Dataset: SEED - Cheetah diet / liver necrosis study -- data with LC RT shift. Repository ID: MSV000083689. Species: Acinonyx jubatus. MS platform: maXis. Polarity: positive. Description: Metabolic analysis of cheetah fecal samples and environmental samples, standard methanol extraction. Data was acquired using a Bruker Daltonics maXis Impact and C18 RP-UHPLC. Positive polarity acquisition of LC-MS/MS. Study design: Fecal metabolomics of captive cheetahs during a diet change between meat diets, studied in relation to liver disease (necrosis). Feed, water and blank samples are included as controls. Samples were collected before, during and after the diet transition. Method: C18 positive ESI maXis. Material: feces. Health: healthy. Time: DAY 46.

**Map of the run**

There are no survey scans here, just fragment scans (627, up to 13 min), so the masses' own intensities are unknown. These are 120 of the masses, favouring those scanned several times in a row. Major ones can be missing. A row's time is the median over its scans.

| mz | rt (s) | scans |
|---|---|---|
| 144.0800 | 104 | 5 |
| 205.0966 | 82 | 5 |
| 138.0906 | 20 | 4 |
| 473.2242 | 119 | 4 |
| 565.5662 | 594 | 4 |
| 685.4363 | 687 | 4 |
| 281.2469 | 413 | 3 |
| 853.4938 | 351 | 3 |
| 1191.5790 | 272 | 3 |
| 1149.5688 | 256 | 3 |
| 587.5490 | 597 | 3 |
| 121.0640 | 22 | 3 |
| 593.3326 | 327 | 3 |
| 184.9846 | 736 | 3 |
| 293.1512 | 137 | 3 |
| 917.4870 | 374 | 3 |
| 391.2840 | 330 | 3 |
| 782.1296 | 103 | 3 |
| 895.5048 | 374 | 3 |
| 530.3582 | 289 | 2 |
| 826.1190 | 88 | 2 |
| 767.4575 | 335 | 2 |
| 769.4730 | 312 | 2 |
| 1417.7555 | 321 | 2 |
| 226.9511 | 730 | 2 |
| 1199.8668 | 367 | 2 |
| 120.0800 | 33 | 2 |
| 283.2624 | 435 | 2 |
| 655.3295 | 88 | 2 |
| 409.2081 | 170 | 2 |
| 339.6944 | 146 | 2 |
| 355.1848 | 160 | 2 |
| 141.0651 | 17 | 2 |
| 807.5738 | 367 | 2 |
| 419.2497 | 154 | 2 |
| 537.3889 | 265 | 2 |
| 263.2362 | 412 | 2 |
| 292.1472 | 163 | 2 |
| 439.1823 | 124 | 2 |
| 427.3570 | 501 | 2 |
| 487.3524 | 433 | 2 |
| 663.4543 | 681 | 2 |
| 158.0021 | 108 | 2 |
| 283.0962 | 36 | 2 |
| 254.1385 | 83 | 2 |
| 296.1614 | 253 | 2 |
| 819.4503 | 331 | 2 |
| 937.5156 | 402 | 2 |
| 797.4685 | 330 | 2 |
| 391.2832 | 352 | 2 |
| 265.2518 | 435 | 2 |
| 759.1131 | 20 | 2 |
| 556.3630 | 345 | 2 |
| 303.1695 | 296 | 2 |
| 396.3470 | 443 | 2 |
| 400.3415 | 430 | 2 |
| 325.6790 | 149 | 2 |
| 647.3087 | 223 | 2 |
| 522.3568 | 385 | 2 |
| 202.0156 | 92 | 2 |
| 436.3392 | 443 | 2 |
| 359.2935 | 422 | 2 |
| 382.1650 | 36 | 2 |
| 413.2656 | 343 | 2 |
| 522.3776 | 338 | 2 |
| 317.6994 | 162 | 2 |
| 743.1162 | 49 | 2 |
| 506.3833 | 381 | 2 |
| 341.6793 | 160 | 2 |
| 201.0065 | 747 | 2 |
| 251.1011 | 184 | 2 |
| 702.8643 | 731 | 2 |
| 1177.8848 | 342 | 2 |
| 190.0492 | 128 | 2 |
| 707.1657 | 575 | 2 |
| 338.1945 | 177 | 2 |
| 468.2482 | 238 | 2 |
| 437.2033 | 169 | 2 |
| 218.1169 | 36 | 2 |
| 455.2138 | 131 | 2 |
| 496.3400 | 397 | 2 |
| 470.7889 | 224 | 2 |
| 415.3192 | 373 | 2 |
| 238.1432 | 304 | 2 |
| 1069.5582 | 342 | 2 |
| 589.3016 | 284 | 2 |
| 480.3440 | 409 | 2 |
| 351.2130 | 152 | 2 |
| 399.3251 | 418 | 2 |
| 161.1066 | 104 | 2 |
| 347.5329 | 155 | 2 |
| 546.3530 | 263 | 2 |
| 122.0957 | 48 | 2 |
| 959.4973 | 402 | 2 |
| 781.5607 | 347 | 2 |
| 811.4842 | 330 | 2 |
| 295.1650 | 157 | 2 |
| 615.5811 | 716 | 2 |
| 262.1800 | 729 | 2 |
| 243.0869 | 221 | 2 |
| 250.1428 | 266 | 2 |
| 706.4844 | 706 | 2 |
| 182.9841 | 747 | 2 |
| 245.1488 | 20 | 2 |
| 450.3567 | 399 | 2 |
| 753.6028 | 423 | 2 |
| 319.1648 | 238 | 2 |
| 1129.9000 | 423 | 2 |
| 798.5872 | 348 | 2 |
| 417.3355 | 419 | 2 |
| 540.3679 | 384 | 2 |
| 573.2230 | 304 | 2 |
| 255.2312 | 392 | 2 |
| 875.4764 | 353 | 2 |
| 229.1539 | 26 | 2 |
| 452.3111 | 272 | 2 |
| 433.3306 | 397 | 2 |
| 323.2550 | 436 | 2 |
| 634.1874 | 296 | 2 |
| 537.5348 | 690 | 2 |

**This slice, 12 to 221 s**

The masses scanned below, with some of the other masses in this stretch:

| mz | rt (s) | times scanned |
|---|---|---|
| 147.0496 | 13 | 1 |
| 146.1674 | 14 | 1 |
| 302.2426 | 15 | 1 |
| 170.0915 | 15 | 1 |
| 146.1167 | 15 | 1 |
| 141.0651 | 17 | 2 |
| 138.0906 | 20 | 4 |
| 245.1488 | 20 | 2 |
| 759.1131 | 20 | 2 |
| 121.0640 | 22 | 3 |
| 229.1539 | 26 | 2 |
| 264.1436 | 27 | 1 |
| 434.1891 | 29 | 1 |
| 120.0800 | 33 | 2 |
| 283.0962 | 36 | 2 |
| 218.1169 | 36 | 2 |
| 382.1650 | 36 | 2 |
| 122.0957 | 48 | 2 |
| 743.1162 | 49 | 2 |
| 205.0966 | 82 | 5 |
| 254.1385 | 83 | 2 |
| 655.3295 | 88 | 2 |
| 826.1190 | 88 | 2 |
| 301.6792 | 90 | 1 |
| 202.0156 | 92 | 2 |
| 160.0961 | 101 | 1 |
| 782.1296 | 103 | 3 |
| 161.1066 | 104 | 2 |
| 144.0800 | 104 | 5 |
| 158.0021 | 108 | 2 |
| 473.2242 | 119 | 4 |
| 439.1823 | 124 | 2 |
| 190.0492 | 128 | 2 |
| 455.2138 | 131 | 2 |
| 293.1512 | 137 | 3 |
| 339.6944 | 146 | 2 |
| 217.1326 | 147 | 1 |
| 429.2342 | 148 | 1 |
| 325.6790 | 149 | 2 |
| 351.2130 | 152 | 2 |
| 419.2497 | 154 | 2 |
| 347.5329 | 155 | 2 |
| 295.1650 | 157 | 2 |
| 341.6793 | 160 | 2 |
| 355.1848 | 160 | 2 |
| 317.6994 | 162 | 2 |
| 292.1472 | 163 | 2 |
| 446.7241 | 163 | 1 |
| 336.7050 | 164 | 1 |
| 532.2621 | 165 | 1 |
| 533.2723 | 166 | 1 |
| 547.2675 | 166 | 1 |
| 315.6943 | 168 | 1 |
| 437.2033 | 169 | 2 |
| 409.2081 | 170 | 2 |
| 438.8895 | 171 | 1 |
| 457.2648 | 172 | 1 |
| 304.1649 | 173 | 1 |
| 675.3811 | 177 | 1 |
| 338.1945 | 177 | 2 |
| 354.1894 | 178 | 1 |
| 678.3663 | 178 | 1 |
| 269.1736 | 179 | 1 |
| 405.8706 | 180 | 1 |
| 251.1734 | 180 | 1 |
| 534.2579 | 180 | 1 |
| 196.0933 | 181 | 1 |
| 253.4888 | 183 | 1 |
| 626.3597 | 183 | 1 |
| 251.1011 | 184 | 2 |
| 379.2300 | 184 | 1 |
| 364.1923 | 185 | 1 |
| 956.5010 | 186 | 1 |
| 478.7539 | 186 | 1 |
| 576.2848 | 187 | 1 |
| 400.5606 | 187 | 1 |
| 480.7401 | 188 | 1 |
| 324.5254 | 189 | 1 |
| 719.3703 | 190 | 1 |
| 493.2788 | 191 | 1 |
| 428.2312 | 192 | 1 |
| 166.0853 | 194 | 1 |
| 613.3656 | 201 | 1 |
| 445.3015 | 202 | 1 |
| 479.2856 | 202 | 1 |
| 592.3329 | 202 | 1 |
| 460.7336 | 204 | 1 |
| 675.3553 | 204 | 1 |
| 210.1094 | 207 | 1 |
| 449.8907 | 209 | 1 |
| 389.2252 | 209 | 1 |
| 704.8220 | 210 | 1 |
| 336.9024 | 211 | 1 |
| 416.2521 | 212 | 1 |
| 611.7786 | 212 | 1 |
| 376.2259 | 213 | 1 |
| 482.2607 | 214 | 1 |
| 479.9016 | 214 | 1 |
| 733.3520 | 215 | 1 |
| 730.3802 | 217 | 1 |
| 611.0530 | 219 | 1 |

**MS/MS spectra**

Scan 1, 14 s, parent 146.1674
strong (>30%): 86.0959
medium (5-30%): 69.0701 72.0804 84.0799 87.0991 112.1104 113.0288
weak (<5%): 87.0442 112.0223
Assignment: Unknown.

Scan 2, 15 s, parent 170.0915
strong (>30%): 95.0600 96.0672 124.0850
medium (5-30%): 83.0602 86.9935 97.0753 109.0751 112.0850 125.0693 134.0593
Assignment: [M+H]+ of C7H11N3O2, probably 3-methylhistidine, Cn1cncc1CC(N)C(=O)O. Confidence 0.72. Class: Carboxylic acids and derivatives.
Candidates for C7H11N3O2 [M+H]+, with the chance of each: 3-methylhistidine, Cn1cncc1CC(N)C(=O)O, p=0.72 | 1-Methyl-L-histidine, Cn1cnc(CC(N)C(=O)O)c1, p=0.05 | not listed, p=0.23
Peaks: 83.0602 C4H7N2+ (loss of C3H5NO2) | 95.0600 C5H7N2+ (loss of C2H5NO2) | 97.0753 C5H9N2+ (loss of C2H3NO2) | 109.0751 C6H9N2+ (loss of CH3NO2) | 125.0693 C6H9N2O+ (loss of CH3NO)

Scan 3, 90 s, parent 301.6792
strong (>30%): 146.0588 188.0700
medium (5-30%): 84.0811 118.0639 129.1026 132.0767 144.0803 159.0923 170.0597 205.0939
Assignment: Small ions: 84.0811 C5H10N+.

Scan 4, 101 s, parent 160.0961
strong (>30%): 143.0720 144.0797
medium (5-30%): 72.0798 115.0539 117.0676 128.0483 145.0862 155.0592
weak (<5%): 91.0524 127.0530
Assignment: Ion formula C7H14NO3+; adduct and structure open. Much of the strong signal is not assigned to this ion.

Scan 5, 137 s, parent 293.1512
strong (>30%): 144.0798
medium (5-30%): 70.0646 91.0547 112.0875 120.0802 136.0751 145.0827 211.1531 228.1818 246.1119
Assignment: Best ion formula, uncertain: C15H21N2O4+. Confidence 0.66.
Candidates for C15H20N2O4 [M+H]+, with the chance of each: NCCc1cn(C2OC(CO)C(O)C2O)c2ccccc12 (in silico), p=0.15 | not listed, p=0.85
Peaks: 70.0646 C4H8N+ | 91.0547 C7H7+ | 120.0802 C8H10N+ | 136.0751 C8H10NO+ | 144.0798 C10H10N+ | 246.1119 C14H16NO3+ (loss of CH5NO)

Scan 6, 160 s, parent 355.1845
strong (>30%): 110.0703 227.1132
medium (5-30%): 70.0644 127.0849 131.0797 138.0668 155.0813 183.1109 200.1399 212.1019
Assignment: Small ions: 131.0797 C5H11N2O2+, 110.0703 C5H8N3+, 70.0644 C4H8N+.

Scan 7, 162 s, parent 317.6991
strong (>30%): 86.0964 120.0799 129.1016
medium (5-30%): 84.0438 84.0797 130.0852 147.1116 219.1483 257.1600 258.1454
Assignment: Small ions: 86.0964 C5H12N+, 84.0797 C5H10N+, 84.0438 C4H6NO+.

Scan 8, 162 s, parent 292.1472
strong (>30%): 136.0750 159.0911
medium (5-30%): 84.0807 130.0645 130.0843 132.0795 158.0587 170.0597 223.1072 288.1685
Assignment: Small ions: 132.0795 C9H10N+, 130.0645 C9H8N+, 84.0807 C5H10N+. Tentative formulas, best first: C15H22N3OS+ 0.24.

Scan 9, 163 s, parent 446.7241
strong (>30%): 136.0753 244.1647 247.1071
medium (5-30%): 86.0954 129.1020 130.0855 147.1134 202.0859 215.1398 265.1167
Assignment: Small ions: 136.0753 C8H10NO+, 129.1020 C6H13N2O+, 86.0954 C5H12N+.

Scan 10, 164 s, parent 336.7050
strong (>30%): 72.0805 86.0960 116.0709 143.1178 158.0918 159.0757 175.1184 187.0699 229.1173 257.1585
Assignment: Small ions: 116.0709 C5H10NO2+, 86.0960 C5H12N+, 72.0805 C4H10N+.

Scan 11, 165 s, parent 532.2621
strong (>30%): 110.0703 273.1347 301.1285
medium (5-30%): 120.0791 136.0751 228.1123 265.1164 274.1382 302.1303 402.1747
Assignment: Small ions: 136.0751 C8H10NO+, 110.0703 C5H8N3+.

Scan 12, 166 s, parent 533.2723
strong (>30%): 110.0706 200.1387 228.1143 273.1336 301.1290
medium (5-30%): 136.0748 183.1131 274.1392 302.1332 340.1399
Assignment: Likely formula C25H36N6O7 ([M+H]+, ion C25H37N6O7+). Confidence 0.97. Class: Polypeptides.
Candidates for C25H36N6O7 [M+H]+, with the chance of each: CC(C)CC(NC(=O)C(NC(=O)C(Cc1ccc(O)cc1)NC(=O)C(N)Cc1cnc[nH]1)C(C)O)C(=O)O (in silico), p=0.07 | CCC(C)C(NC(=O)C(NC(=O)C(Cc1ccc(O)cc1)NC(=O)C(N)Cc1cnc[nH]1)C(C)O)C(=O)O (in silico), p=0.06 | not listed, p=0.87
Peaks: 110.0706 C5H8N3+ | 136.0748 C8H10NO+ | 200.1387 C9H18N3O2+ | 228.1143 C15H16O2+• | 273.1336 C14H17N4O2+

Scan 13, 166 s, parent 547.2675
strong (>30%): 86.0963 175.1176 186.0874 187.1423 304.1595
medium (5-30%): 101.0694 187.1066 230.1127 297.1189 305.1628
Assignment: Small ions: 101.0694 C4H9N2O+, 86.0963 C5H12N+.

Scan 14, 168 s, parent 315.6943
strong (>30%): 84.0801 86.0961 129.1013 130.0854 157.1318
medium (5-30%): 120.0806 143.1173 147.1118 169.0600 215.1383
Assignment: Small ions: 86.0961 C5H12N+, 84.0801 C5H10N+.

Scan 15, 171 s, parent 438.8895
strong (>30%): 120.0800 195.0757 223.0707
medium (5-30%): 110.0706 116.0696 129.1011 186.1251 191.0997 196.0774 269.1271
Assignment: Small ions: 120.0800 C8H10N+, 116.0696 C5H10NO2+.

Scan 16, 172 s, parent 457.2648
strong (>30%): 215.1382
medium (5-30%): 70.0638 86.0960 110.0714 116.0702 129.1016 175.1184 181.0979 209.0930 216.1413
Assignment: Likely formula C21H36N4O7 ([M+H]+, ion C21H37N4O7+). Confidence 0.94. Class: Polypeptides.
Peaks: 70.0638 C4H8N+ | 86.0960 C5H12N+ | 110.0714 C5H8N3+ | 116.0702 C5H10NO2+ | 129.1016 C6H13N2O+ | 175.1184 C6H15N4O2+ | 215.1382 C10H19N2O3+

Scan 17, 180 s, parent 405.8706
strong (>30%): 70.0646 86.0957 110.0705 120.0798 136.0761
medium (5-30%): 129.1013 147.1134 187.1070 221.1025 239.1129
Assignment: Small ions: 120.0798 C8H10N+, 86.0957 C5H12N+, 70.0646 C4H8N+.

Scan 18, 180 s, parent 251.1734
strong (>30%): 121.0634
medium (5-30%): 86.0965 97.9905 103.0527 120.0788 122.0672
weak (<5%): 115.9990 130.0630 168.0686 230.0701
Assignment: Likely formula C14H22N2O2 ([M+H]+, ion C14H23N2O2+). Confidence 0.89.
Peaks: 86.0965 C5H12N+ | 103.0527 C8H7+ | 121.0634 C8H9O+

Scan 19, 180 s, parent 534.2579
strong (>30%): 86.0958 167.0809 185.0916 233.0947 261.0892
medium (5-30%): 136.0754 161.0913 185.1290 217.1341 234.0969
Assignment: Likely formula C22H39N5O8S ([M+H]+, ion C22H40N5O8S+). Confidence 0.94.
Peaks: 86.0958 C5H12N+ | 136.0754 C8H10NO+ | 161.0913 C6H13N2O3+ | 167.0809 C8H11N2O2+ | 185.0916 C8H13N2O3+

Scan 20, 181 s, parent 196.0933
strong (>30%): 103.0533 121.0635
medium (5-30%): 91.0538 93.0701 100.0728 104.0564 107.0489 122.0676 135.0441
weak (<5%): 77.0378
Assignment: Unknown.

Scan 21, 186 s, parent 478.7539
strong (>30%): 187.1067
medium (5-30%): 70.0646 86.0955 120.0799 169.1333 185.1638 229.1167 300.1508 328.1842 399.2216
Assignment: Small ions: 169.1333 C9H17N2O+, 120.0799 C8H10N+, 86.0955 C5H12N+, 70.0646 C4H8N+.

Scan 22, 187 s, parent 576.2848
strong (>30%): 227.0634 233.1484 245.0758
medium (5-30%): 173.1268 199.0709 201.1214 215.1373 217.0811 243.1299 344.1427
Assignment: Unknown.

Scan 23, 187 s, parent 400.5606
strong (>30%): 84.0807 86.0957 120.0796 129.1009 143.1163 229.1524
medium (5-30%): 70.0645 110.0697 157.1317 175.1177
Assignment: Small ions: 120.0796 C8H10N+, 86.0957 C5H12N+, 84.0807 C5H10N+, 70.0645 C4H8N+.

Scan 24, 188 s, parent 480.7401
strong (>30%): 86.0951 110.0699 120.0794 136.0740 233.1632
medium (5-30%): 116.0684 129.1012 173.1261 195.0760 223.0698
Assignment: Small ions: 120.0794 C8H10N+, 110.0699 C5H8N3+, 86.0951 C5H12N+.

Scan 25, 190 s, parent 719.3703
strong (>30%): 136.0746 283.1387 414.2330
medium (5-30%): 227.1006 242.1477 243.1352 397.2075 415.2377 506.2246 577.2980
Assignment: Unknown.

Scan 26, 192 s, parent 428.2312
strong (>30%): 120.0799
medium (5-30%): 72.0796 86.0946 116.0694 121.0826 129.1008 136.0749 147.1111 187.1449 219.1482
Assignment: Small ions: 147.1111 C6H15N2O2+, 120.0799 C8H10N+, 116.0694 C5H10NO2+, 72.0796 C4H10N+.

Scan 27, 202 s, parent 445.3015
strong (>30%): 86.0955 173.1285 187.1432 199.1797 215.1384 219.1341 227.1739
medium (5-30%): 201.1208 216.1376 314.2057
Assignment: Likely formula C21H40N4O6 ([M+H]+, ion C21H41N4O6+). Confidence 0.98.
Peaks: 86.0955 C5H12N+ | 173.1285 C8H17N2O2+ | 187.1432 C9H19N2O2+ | 199.1797 C11H23N2O+ | 215.1384 C10H19N2O3+ | 216.1376 C14H18NO+ | 219.1341 C9H19N2O4+ | 227.1739 C12H23N2O2+ | 314.2057 C15H28N3O4+

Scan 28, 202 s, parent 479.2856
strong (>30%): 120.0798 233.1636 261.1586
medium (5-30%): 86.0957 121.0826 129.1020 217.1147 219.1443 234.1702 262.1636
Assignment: Likely formula C24H38N4O6 ([M+H]+, ion C24H39N4O6+). Confidence 0.95.
Peaks: 86.0957 C5H12N+ | 120.0798 C8H10N+ | 129.1020 C6H13N2O+ | 219.1443 C8H19N4O3+ | 233.1636 C14H21N2O+ | 234.1702 C14H22N2O+• | 261.1586 C15H21N2O2+

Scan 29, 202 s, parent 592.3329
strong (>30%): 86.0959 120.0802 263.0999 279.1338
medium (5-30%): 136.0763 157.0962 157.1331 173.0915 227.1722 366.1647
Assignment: Likely formula C29H45N5O8 ([M+H]+, ion C29H46N5O8+). Confidence 0.85. Class: Polypeptides. A better scan would help confirm this.
Peaks: 86.0959 C5H12N+ | 120.0802 C8H10N+ | 157.0962 C7H13N2O2+ | 157.1331 C8H17N2O+ | 173.0915 C7H13N2O3+ | 279.1338 C14H19N2O4+ | 366.1647 C17H24N3O6+

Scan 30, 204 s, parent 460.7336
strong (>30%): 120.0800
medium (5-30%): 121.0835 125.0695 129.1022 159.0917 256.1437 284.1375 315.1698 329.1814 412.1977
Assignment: Small ions: 129.1022 C6H13N2O+, 120.0800 C8H10N+.

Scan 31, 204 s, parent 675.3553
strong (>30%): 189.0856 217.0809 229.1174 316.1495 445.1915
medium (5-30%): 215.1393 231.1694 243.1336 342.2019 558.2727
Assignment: Unknown.

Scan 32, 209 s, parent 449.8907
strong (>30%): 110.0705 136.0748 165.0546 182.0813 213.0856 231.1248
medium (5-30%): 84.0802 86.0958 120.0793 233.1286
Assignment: Small ions: 120.0793 C8H10N+, 86.0958 C5H12N+, 84.0802 C5H10N+.

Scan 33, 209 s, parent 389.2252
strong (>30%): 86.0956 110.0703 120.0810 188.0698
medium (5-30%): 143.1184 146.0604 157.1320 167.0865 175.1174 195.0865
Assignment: Small ions: 120.0810 C8H10N+, 110.0703 C5H8N3+, 86.0956 C5H12N+.

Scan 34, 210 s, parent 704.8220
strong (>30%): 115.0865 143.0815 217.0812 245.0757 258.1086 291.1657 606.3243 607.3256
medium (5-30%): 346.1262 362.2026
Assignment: Small ions: 115.0865 C5H11N2O+.

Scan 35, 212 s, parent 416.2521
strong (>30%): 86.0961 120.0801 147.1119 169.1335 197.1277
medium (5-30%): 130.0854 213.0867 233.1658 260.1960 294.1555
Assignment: Small ions: 169.1335 C9H17N2O+, 147.1119 C6H15N2O2+, 120.0801 C8H10N+, 86.0961 C5H12N+.

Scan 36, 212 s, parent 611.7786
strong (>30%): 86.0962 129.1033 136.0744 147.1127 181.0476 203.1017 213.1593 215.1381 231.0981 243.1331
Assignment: Small ions: 86.0962 C5H12N+.

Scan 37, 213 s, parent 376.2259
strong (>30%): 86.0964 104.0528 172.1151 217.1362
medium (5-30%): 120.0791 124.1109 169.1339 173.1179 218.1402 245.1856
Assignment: Best ion formula, uncertain: C17H34N3O4S+. Confidence 0.51.
Candidates for C17H33N3O4S [M+H]+, with the chance of each: Met-Leu-Leu, CSCCC(N)C(=O)NC(CC(C)C)C(=O)NC(CC(C)C)C(=O)O, p=0.08 | Met-Ile-Leu, CCC(C)C(NC(=O)C(N)CCSC)C(=O)NC(CC(C)C)C(=O)O, p=0.06 | not listed, p=0.86
Peaks: 86.0964 C5H12N+ | 104.0528 C4H10NS+ | 120.0791 C8H10N+ | 124.1109 C8H14N+ | 172.1151 C9H18NS+ | 217.1362 C10H21N2OS+ | 245.1856 C12H25N2O3+

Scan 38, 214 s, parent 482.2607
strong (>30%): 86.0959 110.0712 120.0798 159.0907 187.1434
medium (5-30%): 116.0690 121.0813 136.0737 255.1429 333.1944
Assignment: Small ions: 159.0907 C10H11N2+, 120.0798 C8H10N+, 116.0690 C5H10NO2+, 86.0959 C5H12N+.

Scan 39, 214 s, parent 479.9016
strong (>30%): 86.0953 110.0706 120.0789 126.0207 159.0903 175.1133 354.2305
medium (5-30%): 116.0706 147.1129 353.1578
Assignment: Small ions: 159.0903 C10H11N2+, 116.0706 C5H10NO2+, 86.0953 C5H12N+.

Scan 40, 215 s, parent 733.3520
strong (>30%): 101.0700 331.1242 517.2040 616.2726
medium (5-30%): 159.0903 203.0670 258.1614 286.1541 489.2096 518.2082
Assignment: Small ions: 159.0903 C10H11N2+, 101.0700 C4H9N2O+.

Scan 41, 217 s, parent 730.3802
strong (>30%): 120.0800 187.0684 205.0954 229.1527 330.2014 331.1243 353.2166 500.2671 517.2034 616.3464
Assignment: Small ions: 120.0800 C8H10N+.

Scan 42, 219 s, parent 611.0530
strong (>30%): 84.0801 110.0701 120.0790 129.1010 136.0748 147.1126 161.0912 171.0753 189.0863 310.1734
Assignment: Small ions: 171.0753 C7H11N2O3+, 110.0701 C5H8N3+, 84.0801 C5H10N+.

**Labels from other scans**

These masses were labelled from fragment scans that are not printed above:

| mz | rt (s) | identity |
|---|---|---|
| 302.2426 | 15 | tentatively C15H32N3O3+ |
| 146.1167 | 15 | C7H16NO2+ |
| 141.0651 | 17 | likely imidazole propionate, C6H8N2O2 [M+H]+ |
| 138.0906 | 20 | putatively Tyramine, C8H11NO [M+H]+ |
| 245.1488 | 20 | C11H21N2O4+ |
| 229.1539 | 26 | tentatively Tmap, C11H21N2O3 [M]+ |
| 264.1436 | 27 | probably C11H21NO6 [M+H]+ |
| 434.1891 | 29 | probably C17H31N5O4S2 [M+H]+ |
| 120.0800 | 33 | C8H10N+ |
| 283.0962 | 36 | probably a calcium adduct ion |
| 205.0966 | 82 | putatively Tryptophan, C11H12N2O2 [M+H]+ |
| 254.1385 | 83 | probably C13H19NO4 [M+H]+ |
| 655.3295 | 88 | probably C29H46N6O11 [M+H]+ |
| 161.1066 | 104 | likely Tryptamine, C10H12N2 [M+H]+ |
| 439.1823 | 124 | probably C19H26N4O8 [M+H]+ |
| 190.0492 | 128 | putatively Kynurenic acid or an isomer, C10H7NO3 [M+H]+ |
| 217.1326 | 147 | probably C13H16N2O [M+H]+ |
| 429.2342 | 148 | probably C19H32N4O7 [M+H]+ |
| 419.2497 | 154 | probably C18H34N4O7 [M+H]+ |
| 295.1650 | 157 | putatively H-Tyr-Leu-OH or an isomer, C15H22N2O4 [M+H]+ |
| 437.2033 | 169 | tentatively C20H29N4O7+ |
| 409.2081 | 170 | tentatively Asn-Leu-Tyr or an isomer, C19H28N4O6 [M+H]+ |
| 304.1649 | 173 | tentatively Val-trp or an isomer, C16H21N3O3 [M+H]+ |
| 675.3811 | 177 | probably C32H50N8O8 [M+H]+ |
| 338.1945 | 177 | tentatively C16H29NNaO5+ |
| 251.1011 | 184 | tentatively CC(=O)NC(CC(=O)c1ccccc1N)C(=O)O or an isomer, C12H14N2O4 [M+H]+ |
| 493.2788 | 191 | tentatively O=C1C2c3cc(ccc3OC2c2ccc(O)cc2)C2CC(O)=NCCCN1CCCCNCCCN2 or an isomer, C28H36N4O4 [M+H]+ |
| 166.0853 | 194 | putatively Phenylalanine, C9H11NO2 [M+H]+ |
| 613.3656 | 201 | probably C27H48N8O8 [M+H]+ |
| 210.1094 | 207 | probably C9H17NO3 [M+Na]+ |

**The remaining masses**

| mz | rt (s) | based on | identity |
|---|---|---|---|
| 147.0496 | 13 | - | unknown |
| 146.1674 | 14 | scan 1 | unknown |
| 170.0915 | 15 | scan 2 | likely 3-methylhistidine, C7H11N3O2 [M+H]+ |
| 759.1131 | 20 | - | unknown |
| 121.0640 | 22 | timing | probably [M+H-NH3]+ of the molecule that gives 138.0906 (putatively Tyramine) |
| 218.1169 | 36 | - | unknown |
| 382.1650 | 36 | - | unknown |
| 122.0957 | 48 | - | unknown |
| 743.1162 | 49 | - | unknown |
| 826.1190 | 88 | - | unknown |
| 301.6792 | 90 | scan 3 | unknown |
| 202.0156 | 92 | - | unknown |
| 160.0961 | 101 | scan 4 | probably C7H14NO3+ (the spectrum may be mixed) |
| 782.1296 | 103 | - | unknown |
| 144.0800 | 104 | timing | probably [M+H-NH3]+ of the molecule that gives 161.1066 (likely Tryptamine) |
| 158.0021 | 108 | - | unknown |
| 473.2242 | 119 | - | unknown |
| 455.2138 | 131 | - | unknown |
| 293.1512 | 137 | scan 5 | tentatively C15H21N2O4+ |
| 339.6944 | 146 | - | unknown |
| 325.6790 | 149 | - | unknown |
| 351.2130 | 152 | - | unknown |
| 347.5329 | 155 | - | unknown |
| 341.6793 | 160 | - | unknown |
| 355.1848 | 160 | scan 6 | unknown |
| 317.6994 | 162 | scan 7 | unknown |
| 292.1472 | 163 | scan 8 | unknown |
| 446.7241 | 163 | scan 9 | unknown |
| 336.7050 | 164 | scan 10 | unknown |
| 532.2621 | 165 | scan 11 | unknown |
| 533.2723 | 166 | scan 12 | probably C25H36N6O7 [M+H]+ |
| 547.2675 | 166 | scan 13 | unknown |
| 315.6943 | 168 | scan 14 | unknown |
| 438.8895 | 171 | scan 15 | unknown |
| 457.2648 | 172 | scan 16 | probably C21H36N4O7 [M+H]+ |
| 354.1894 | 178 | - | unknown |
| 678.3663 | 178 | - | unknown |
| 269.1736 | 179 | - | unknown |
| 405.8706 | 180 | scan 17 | unknown |
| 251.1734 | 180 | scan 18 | probably C14H22N2O2 [M+H]+ |
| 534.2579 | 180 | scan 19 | probably C22H39N5O8S [M+H]+ |
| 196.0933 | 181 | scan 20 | unknown |
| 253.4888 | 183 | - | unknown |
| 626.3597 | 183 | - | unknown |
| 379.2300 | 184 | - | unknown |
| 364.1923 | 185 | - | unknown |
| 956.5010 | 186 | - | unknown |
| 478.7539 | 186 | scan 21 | unknown |
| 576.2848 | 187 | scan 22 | unknown |
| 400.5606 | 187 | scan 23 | unknown |
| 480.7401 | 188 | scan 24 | unknown |
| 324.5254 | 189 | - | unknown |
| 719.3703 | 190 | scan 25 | unknown |
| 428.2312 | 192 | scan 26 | unknown |
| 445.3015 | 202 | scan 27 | probably C21H40N4O6 [M+H]+ |
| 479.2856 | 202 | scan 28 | probably C24H38N4O6 [M+H]+ |
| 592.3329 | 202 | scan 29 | probably C29H45N5O8 [M+H]+ |
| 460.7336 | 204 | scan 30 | unknown |
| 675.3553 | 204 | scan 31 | unknown |
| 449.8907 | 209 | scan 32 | unknown |
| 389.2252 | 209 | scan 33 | unknown |
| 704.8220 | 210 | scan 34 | unknown |
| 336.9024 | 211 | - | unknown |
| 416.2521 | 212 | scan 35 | unknown |
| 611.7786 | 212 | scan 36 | unknown |
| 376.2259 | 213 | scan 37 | tentatively C17H34N3O4S+ |
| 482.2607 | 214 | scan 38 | unknown |
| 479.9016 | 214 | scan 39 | unknown |
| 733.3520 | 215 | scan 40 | unknown |
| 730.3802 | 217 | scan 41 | unknown |
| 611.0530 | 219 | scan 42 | unknown |

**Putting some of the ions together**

- At 20 s, 2 masses probably come from one molecule, putatively Tyramine (C8H11NO): 138.0906 [M+H]+ and 121.0640 [M+H-NH3]+.
- At 104 s, 2 masses probably come from one molecule, likely Tryptamine (C10H12N2): 161.1066 [M+H]+ and 144.0800 [M+H-NH3]+.